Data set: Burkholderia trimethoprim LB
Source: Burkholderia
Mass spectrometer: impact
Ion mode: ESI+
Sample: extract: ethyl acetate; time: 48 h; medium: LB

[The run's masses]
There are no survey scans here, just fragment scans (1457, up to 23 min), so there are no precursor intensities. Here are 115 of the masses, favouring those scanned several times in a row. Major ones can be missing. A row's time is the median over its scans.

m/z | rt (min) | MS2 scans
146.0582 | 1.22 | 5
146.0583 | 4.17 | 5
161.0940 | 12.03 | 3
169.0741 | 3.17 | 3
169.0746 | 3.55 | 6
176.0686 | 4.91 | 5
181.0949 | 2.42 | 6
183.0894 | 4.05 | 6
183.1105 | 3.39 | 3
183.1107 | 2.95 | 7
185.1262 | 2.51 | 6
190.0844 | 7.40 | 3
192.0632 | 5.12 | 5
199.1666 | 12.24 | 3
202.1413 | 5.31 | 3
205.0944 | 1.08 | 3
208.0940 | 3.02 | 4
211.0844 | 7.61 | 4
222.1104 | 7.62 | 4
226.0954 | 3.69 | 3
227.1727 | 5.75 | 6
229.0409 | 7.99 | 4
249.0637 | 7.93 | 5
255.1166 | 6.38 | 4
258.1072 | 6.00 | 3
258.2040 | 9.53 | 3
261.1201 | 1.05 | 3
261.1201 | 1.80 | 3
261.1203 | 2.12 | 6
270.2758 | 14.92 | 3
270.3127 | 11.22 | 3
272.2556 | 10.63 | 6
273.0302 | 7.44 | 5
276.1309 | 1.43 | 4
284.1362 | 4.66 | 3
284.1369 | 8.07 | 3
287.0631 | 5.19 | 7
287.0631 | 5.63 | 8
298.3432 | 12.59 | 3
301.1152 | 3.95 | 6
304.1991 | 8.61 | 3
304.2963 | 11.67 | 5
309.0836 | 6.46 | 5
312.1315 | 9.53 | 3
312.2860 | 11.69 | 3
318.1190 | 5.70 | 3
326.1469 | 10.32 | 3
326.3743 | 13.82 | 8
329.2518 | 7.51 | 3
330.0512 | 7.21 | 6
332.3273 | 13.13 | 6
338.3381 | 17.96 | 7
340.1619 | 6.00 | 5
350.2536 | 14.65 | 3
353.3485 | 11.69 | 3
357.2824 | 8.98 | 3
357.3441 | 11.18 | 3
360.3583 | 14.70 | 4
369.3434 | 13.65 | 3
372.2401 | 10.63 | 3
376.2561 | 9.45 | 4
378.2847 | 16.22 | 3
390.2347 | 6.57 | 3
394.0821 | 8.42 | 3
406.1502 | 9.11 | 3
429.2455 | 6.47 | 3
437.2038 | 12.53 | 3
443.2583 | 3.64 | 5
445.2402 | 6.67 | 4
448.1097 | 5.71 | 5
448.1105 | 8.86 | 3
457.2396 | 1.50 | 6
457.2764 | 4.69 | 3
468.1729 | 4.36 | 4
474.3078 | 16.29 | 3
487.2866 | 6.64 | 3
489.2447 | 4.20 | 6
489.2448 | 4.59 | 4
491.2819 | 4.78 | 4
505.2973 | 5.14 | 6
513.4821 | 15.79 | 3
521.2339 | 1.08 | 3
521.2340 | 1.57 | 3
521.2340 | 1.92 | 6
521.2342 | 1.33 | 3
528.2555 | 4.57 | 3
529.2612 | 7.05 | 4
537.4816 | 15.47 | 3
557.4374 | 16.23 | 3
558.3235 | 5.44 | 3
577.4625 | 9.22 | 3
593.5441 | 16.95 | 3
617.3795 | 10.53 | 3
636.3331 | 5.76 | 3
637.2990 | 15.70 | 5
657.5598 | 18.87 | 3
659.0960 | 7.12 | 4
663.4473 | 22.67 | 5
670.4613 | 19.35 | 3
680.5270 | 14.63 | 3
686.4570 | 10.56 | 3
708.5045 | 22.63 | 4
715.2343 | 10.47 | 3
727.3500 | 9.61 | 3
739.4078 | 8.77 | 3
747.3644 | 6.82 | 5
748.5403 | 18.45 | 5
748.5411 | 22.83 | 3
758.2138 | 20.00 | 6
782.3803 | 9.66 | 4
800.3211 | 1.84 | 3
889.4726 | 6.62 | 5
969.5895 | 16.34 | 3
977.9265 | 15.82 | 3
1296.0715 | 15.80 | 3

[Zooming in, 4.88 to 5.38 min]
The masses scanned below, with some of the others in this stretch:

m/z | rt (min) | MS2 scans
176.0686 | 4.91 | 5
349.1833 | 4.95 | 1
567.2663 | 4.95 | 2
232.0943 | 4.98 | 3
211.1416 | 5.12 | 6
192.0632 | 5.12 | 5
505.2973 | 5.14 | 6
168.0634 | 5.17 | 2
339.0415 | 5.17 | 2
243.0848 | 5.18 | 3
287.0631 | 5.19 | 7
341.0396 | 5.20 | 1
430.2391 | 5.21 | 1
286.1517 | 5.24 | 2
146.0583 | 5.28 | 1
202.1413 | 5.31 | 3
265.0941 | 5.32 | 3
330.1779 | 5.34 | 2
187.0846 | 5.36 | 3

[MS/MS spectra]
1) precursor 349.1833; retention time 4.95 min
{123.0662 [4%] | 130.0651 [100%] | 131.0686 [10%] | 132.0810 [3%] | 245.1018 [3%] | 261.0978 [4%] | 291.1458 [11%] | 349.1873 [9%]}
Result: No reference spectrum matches. Formula candidates: C17H25N4O4+ 0.58. The first would be C17H24N4O4 as [M+H]+. Assuming C17H25N4O4+: fragments: 291.1458 C14H19N4O3+, 261.0978 C12H13N4O3+, 130.0651 C9H8N+.

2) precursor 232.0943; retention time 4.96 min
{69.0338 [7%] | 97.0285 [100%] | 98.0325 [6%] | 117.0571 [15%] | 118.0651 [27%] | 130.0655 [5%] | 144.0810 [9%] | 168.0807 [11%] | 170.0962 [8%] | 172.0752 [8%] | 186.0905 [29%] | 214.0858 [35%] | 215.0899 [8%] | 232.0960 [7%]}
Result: C13H14NO3+; most likely C13H13NO3 as [M+H]+. No structure assigned.
Peaks:
232.0960 C13H14NO3+ precursor
214.0858 C13H12NO2+
186.0905 C12H12NO+
172.0752 C11H10NO+
170.0962 C12H12N+
168.0807 C12H10N+
144.0810 C10H10N+
130.0655 C9H8N+
118.0651 C8H8N+
117.0571 C8H7N+•
97.0285 C5H5O2+
69.0338 C4H5O+

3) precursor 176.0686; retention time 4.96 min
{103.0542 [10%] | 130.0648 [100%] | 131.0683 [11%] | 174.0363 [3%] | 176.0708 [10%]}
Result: Tentatively Indole-3-acetic acid, O=C(O)Cc1c[nH]c2ccccc12 (C10H9NO2, [M+H]+).
Candidates for C10H9NO2 [M+H]+, with the chance of each:
Indole-3-acetic acid, O=C(O)Cc1c[nH]c2ccccc12 (0.64)
something else (0.36)
Peaks:
176.0708 C10H10NO2+ precursor
130.0648 C9H8N+
103.0542 C8H7+

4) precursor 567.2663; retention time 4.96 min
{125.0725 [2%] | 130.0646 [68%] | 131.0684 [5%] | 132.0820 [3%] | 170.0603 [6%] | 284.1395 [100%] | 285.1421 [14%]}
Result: The ion is C32H35N6O4+. Class: Carboxylic acids and derivatives.
Peaks:
284.1395 C16H18N3O2+
170.0603 C11H8NO+
130.0646 C9H8N+

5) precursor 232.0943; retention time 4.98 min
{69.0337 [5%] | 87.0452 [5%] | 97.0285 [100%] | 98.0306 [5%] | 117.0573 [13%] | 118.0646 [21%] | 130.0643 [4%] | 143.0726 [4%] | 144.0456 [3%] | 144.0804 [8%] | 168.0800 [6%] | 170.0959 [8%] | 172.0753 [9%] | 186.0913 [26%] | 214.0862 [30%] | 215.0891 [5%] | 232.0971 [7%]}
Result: C13H14NO3+; most likely C13H13NO3 as [M+H]+. No structure assigned.
Peaks:
232.0971 C13H14NO3+ precursor
214.0862 C13H12NO2+
186.0913 C12H12NO+
172.0753 C11H10NO+
170.0959 C12H12N+
168.0800 C12H10N+
144.0804 C10H10N+
130.0643 C9H8N+
118.0646 C8H8N+
117.0573 C8H7N+•
97.0285 C5H5O2+
69.0337 C4H5O+

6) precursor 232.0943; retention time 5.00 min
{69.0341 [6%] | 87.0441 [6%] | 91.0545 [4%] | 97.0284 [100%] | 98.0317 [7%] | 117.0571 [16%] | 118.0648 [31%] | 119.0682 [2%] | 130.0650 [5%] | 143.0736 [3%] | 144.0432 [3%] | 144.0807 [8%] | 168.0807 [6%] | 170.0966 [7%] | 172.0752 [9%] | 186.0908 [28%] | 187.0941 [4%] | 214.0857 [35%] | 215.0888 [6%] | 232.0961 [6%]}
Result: C13H14NO3+; most likely C13H13NO3 as [M+H]+. No structure assigned.
Peaks:
232.0961 C13H14NO3+ precursor
214.0857 C13H12NO2+
186.0908 C12H12NO+
172.0752 C11H10NO+
170.0966 C12H12N+
168.0807 C12H10N+
144.0807 C10H10N+
130.0650 C9H8N+
118.0648 C8H8N+
117.0571 C8H7N+•
97.0284 C5H5O2+
87.0441 C4H7O2+
69.0341 C4H5O+

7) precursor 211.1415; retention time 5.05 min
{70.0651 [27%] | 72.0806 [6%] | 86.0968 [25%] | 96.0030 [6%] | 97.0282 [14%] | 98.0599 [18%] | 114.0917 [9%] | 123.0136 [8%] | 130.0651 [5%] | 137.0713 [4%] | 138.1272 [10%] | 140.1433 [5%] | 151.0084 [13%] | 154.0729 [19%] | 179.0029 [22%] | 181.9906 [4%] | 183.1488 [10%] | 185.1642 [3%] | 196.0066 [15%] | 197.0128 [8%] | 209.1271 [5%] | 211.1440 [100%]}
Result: [M+H]+ of C11H18N2O2; a weak lead is Cyclo(proline-leucine), CC(C)CC1NC(=O)C2CCCN2C1=O or something close to it. Class: Carboxylic acids and derivatives.
Candidates for C11H18N2O2 [M+H]+, with the chance of each:
Cyclo(proline-leucine), CC(C)CC1NC(=O)C2CCCN2C1=O (0.42)
something else (0.58)
Peaks:
211.1440 C11H19N2O2+ precursor
183.1488 C10H19N2O+
154.0729 C7H10N2O2+•
140.1433 C9H18N+
138.1272 C9H16N+
137.0713 C7H9N2O+
130.0651 C9H8N+
114.0917 C6H12NO+
98.0599 C5H8NO+
97.0282 C5H5O2+
86.0968 C5H12N+
72.0806 C4H10N+
70.0651 C4H8N+

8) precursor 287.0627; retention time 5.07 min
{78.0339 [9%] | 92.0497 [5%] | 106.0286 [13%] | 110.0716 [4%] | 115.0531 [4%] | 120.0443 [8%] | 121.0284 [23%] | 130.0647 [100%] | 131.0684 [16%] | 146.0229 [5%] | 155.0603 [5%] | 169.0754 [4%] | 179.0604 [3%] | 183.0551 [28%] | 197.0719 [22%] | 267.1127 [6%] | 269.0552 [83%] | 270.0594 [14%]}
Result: C14H11N2O5+; most likely C14H10N2O5 as [M+H]+. No structure assigned.
Candidates for C14H10N2O5 [M+H]+, with the chance of each:
O=C(O)c1ccc(NC(=O)c2ccc(C(=O)O)nc2)cc1 (in silico) (0.07)
O=C(O)c1ccc(NC(=O)c2ccnc(C(=O)O)c2)cc1 (in silico) (0.03)
something else (0.90)
Peaks:
269.0552 C14H9N2O4+
183.0551 C11H7N2O+
155.0603 C10H7N2+
130.0647 C9H8N+
121.0284 C7H5O2+
120.0443 C7H6NO+
106.0286 C6H4NO+
92.0497 C6H6N+
78.0339 C5H4N+

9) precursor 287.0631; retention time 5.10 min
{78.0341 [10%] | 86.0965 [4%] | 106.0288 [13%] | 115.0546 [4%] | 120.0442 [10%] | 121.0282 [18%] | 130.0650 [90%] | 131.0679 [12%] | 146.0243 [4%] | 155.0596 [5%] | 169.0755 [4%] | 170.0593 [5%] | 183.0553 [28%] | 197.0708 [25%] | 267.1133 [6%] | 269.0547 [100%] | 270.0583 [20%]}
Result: C14H11N2O5+; most likely C14H10N2O5 as [M+H]+. No structure assigned.
Candidates for C14H10N2O5 [M+H]+, with the chance of each:
O=C(O)c1ccc(NC(=O)c2ccc(C(=O)O)nc2)cc1 (in silico) (0.07)
O=C(O)c1ccc(NC(=O)c2ccnc(C(=O)O)c2)cc1 (in silico) (0.03)
something else (0.90)
Peaks:
269.0547 C14H9N2O4+
197.0708 C12H9N2O+
183.0553 C11H7N2O+
170.0593 C11H8NO+
155.0596 C10H7N2+
130.0650 C9H8N+
121.0282 C7H5O2+
120.0442 C7H6NO+
106.0288 C6H4NO+
78.0341 C5H4N+

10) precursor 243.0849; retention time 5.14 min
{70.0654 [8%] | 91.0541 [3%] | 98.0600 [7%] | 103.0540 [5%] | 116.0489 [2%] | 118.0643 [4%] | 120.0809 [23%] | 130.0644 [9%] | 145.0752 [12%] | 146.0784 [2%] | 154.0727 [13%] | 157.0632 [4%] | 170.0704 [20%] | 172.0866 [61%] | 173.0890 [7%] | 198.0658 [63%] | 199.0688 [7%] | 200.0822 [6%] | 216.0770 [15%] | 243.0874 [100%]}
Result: lumichrome, Cc1cc2nc3[nH]c(=O)[nH]c(=O)c3nc2cc1C; C12H10N4O2, [M+H]+. No standard was run. Class: Pteridines and derivatives.
Candidates for C12H10N4O2 [M+H]+, with the chance of each:
lumichrome, Cc1cc2nc3[nH]c(=O)[nH]c(=O)c3nc2cc1C (0.91)
something else (0.09)
Peaks:
243.0874 C12H11N4O2+ precursor
216.0770 C11H10N3O2+
200.0822 C11H10N3O+
198.0658 C11H8N3O+
172.0866 C10H10N3+
170.0704 C10H8N3+
145.0752 C9H9N2+
130.0644 C9H8N+
118.0643 C8H8N+
103.0540 C8H7+
91.0541 C7H7+

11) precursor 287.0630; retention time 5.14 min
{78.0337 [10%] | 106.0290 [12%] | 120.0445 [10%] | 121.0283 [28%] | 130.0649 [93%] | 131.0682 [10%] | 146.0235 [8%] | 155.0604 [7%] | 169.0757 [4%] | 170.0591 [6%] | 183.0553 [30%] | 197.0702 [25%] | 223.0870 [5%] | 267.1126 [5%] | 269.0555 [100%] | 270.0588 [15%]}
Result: C14H11N2O5+; most likely C14H10N2O5 as [M+H]+. No structure assigned.
Candidates for C14H10N2O5 [M+H]+, with the chance of each:
O=C(O)c1ccc(NC(=O)c2ccc(C(=O)O)nc2)cc1 (in silico) (0.07)
O=C(O)c1ccc(NC(=O)c2ccnc(C(=O)O)c2)cc1 (in silico) (0.03)
something else (0.90)
Peaks:
269.0555 C14H9N2O4+
197.0702 C12H9N2O+
183.0553 C11H7N2O+
170.0591 C11H8NO+
169.0757 C11H9N2+
155.0604 C10H7N2+
130.0649 C9H8N+
121.0283 C7H5O2+
120.0445 C7H6NO+
106.0290 C6H4NO+
78.0337 C5H4N+

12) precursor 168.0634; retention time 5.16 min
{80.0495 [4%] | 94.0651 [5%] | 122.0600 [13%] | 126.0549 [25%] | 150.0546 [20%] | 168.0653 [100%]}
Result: C8H10NO3+; most likely C8H9NO3 as [M+H]+. No structure assigned.
Peaks:
168.0653 C8H10NO3+ precursor
150.0546 C8H8NO2+
126.0549 C6H8NO2+
122.0600 C7H8NO+
94.0651 C6H8N+
80.0495 C5H6N+

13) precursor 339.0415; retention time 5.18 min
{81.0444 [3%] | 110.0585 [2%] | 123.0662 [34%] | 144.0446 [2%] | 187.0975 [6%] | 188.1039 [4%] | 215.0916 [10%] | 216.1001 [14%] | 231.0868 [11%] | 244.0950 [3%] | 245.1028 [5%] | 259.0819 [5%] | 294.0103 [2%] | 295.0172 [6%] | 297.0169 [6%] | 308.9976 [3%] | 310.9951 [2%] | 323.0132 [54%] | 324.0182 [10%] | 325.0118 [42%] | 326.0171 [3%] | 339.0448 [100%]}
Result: [M+H]+ of C13H15BrN4O2, probably Brodimoprim, COc1cc(Cc2cnc(N)nc2N)cc(OC)c1Br. Class: Phenol ethers.
Candidates for C13H15BrN4O2 [M+H]+, with the chance of each:
Brodimoprim, COc1cc(Cc2cnc(N)nc2N)cc(OC)c1Br (0.78)
COc1cc(Cc2cnc(N)nc2N)cc(Br)c1OC (0.12)
something else (0.10)
Peaks:
339.0448 C13H16BrN4O2+ precursor
323.0132 C12H12BrN4O2+
308.9976 C11H10BrN4O2+
295.0172 C11H12BrN4O+
245.1028 C12H13N4O2+
231.0868 C11H11N4O2+
216.1001 C11H12N4O+•
215.0916 C11H11N4O+
187.0975 C10H11N4+
144.0446 C9H6NO+
123.0662 C5H7N4+
81.0444 C4H5N2+

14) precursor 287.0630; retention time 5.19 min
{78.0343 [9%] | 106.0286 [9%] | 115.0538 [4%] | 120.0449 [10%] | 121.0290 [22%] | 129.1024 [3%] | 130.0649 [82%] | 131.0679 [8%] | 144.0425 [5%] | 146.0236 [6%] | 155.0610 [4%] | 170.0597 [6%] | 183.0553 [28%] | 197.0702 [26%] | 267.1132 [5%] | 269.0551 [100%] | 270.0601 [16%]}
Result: C14H11N2O5+; most likely C14H10N2O5 as [M+H]+. No structure assigned.
Candidates for C14H10N2O5 [M+H]+, with the chance of each:
O=C(O)c1ccc(NC(=O)c2ccc(C(=O)O)nc2)cc1 (in silico) (0.07)
O=C(O)c1ccc(NC(=O)c2ccnc(C(=O)O)c2)cc1 (in silico) (0.03)
something else (0.90)
Peaks:
269.0551 C14H9N2O4+
197.0702 C12H9N2O+
183.0553 C11H7N2O+
170.0597 C11H8NO+
155.0610 C10H7N2+
130.0649 C9H8N+
121.0290 C7H5O2+
120.0449 C7H6NO+
106.0286 C6H4NO+
78.0343 C5H4N+

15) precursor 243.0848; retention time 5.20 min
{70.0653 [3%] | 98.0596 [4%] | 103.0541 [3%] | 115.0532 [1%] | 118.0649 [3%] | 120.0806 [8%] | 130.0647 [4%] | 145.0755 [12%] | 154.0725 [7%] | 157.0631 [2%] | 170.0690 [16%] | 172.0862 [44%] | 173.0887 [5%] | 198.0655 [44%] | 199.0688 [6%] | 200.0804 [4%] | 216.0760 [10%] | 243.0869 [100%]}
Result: lumichrome, Cc1cc2nc3[nH]c(=O)[nH]c(=O)c3nc2cc1C; C12H10N4O2, [M+H]+. No standard was run. Class: Pteridines and derivatives.
Candidates for C12H10N4O2 [M+H]+, with the chance of each:
lumichrome, Cc1cc2nc3[nH]c(=O)[nH]c(=O)c3nc2cc1C (0.92)
something else (0.08)
Peaks:
243.0869 C12H11N4O2+ precursor
216.0760 C11H10N3O2+
198.0655 C11H8N3O+
172.0862 C10H10N3+
145.0755 C9H9N2+
130.0647 C9H8N+
118.0649 C8H8N+
103.0541 C8H7+

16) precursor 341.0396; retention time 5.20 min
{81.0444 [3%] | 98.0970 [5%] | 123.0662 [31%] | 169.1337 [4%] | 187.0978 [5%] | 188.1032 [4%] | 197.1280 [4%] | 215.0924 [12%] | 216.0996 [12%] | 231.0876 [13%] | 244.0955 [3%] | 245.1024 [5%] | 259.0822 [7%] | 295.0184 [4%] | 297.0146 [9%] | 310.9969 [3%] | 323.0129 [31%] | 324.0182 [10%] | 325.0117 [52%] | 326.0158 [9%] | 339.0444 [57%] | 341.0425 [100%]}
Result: [M+H]+ of C13H15BrN4O2; a weak lead is Brodimoprim, COc1cc(Cc2cnc(N)nc2N)cc(OC)c1Br or something close to it. The selected precursor is its M+2 isotope peak.

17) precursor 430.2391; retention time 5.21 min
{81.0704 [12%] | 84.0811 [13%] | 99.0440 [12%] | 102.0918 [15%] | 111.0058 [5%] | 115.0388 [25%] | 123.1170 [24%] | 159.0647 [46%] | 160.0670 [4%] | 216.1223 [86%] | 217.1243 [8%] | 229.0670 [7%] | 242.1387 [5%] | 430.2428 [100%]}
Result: [M+H]+ of C21H35NO8, probably COC(=O)CCC(=O)OCCN1C(C)(C)CC(OC(=O)CCC(=O)OC)CC1(C)C. Class: Carboxylic acids and derivatives.
Candidates for C21H35NO8 [M+H]+, with the chance of each:
COC(=O)CCC(=O)OCCN1C(C)(C)CC(OC(=O)CCC(=O)OC)CC1(C)C (0.78)
something else (0.22)
Peaks:
430.2428 C21H36NO8+ precursor
242.1387 C12H20NO4+
216.1223 C10H18NO4+
159.0647 C7H11O4+
123.1170 C9H15+
115.0388 C5H7O3+
102.0918 C5H12NO+
99.0440 C5H7O2+
84.0811 C5H10N+ tetrahydropyridinium (piperidine type)
81.0704 C6H9+

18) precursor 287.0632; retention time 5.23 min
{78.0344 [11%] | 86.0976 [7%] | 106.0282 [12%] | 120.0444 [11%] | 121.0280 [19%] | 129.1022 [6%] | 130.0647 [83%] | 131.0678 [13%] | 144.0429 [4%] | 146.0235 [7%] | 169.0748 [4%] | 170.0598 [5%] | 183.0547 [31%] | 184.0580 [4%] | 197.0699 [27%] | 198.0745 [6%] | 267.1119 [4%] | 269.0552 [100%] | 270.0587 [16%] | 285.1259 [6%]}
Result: C14H11N2O5+; most likely C14H10N2O5 as [M+H]+. No structure assigned.
Candidates for C14H10N2O5 [M+H]+, with the chance of each:
O=C(O)c1ccc(NC(=O)c2ccc(C(=O)O)nc2)cc1 (in silico) (0.07)
O=C(O)c1ccc(NC(=O)c2ccnc(C(=O)O)c2)cc1 (in silico) (0.03)
something else (0.90)
Peaks:
269.0552 C14H9N2O4+
197.0699 C12H9N2O+
183.0547 C11H7N2O+
170.0598 C11H8NO+
130.0647 C9H8N+
121.0280 C7H5O2+
120.0444 C7H6NO+
106.0282 C6H4NO+
78.0344 C5H4N+

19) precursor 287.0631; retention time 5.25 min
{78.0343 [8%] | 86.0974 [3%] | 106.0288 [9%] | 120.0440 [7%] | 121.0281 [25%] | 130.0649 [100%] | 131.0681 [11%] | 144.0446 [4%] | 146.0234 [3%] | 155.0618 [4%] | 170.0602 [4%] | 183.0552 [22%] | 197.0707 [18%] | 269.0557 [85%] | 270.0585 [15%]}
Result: C14H11N2O5+; most likely C14H10N2O5 as [M+H]+. No structure assigned.
Candidates for C14H10N2O5 [M+H]+, with the chance of each:
O=C(O)c1ccc(NC(=O)c2ccc(C(=O)O)nc2)cc1 (in silico) (0.07)
O=C(O)c1ccc(NC(=O)c2ccnc(C(=O)O)c2)cc1 (in silico) (0.03)
something else (0.90)
Peaks:
269.0557 C14H9N2O4+
197.0707 C12H9N2O+
183.0552 C11H7N2O+
130.0649 C9H8N+
121.0281 C7H5O2+
120.0440 C7H6NO+
106.0288 C6H4NO+
78.0343 C5H4N+

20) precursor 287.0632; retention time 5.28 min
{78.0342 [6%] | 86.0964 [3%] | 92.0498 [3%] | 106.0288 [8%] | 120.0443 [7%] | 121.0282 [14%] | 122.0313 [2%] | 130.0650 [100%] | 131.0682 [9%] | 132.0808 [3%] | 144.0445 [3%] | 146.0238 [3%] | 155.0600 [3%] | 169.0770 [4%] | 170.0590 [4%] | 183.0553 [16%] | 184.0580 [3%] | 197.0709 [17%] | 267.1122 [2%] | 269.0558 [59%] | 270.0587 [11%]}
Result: C14H11N2O5+; most likely C14H10N2O5 as [M+H]+. No structure assigned.
Candidates for C14H10N2O5 [M+H]+, with the chance of each:
O=C(O)c1ccc(NC(=O)c2ccc(C(=O)O)nc2)cc1 (in silico) (0.07)
O=C(O)c1ccc(NC(=O)c2ccnc(C(=O)O)c2)cc1 (in silico) (0.03)
something else (0.90)
Peaks:
269.0558 C14H9N2O4+
197.0709 C12H9N2O+
183.0553 C11H7N2O+
130.0650 C9H8N+
121.0282 C7H5O2+
120.0443 C7H6NO+
106.0288 C6H4NO+
78.0342 C5H4N+

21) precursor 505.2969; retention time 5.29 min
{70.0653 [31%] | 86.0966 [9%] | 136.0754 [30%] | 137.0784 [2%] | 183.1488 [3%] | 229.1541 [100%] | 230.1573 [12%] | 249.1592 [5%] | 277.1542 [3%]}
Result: [M+H]+ of C26H40N4O6; a weak lead is CCC(C)C(NC(=O)C1CCCN1C(=O)C(NC(=O)C(N)Cc1ccc(O)cc1)C(C)CC)C(=O)O or something close to it.
Peaks:
249.1592 C14H21N2O2+
229.1541 C11H21N2O3+
136.0754 C8H10NO+
86.0966 C5H12N+
70.0653 C4H8N+

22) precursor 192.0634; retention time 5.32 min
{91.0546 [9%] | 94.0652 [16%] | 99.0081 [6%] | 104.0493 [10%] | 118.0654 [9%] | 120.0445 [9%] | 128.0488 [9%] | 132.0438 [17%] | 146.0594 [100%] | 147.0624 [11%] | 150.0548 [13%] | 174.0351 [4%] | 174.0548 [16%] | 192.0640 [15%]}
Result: C10H10NO3+; most likely C10H9NO3 as [M+H]+. No structure assigned.
Peaks:
192.0640 C10H10NO3+ precursor
174.0548 C10H8NO2+
150.0548 C8H8NO2+
146.0594 C9H8NO+
132.0438 C8H6NO+
128.0488 C9H6N+
120.0445 C7H6NO+
118.0654 C8H8N+
104.0493 C7H6N+
99.0081 C4H3O3+
94.0652 C6H8N+
91.0546 C7H7+

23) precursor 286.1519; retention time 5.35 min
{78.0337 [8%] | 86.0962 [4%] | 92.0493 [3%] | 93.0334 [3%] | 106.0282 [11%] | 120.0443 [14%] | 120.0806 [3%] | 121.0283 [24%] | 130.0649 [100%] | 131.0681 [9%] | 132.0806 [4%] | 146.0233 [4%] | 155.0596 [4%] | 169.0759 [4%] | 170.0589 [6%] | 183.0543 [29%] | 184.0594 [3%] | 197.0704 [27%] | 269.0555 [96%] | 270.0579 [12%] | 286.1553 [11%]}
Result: C16H20N3O2+; most likely C16H19N3O2 as [M+H]+. No structure assigned. A better scan would help confirm this.
Peaks:
286.1553 C16H20N3O2+ precursor
197.0704 C12H9N2O+
183.0543 C11H7N2O+
155.0596 C10H7N2+
130.0649 C9H8N+
121.0283 C7H5O2+
120.0443 C7H6NO+
106.0282 C6H4NO+
78.0337 C5H4N+

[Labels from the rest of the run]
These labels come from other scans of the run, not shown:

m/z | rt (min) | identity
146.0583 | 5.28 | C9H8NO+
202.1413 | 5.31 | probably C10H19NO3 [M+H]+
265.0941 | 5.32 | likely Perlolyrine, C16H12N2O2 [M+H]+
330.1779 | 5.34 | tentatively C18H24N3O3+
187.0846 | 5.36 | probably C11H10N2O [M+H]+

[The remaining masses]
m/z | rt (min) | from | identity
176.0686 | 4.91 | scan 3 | tentatively Indole-3-acetic acid, C10H9NO2 [M+H]+
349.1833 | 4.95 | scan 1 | unknown
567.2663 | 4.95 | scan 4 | C32H35N6O4+
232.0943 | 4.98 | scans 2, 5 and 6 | probably C13H13NO3 [M+H]+
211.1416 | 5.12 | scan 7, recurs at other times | tentatively Cyclo(proline-leucine) or an isomer, C11H18N2O2 [M+H]+ (perhaps background, or a peak's tail)
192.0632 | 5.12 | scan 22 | probably C10H9NO3 [M+H]+
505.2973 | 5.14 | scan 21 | tentatively CCC(C)C(NC(=O)C1CCCN1C(=O)C(NC(=O)C(N)Cc1ccc(O)cc1)C(C)CC)C(=O)O or an isomer, C26H40N4O6 [M+H]+
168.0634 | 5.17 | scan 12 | probably C8H9NO3 [M+H]+
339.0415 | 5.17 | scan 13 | likely Brodimoprim, C13H15BrN4O2 [M+H]+
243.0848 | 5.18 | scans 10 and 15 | lumichrome, C12H10N4O2 [M+H]+
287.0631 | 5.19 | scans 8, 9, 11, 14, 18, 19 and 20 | probably C14H10N2O5 [M+H]+
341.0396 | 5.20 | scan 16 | perhaps an isotope peak of C13H16BrN4O2+
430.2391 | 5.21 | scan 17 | likely COC(=O)CCC(=O)OCCN1C(C)(C)CC(OC(=O)CCC(=O)OC)CC1(C)C, C21H35NO8 [M+H]+, usually a lab contaminant
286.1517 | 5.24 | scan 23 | probably C16H19N3O2 [M+H]+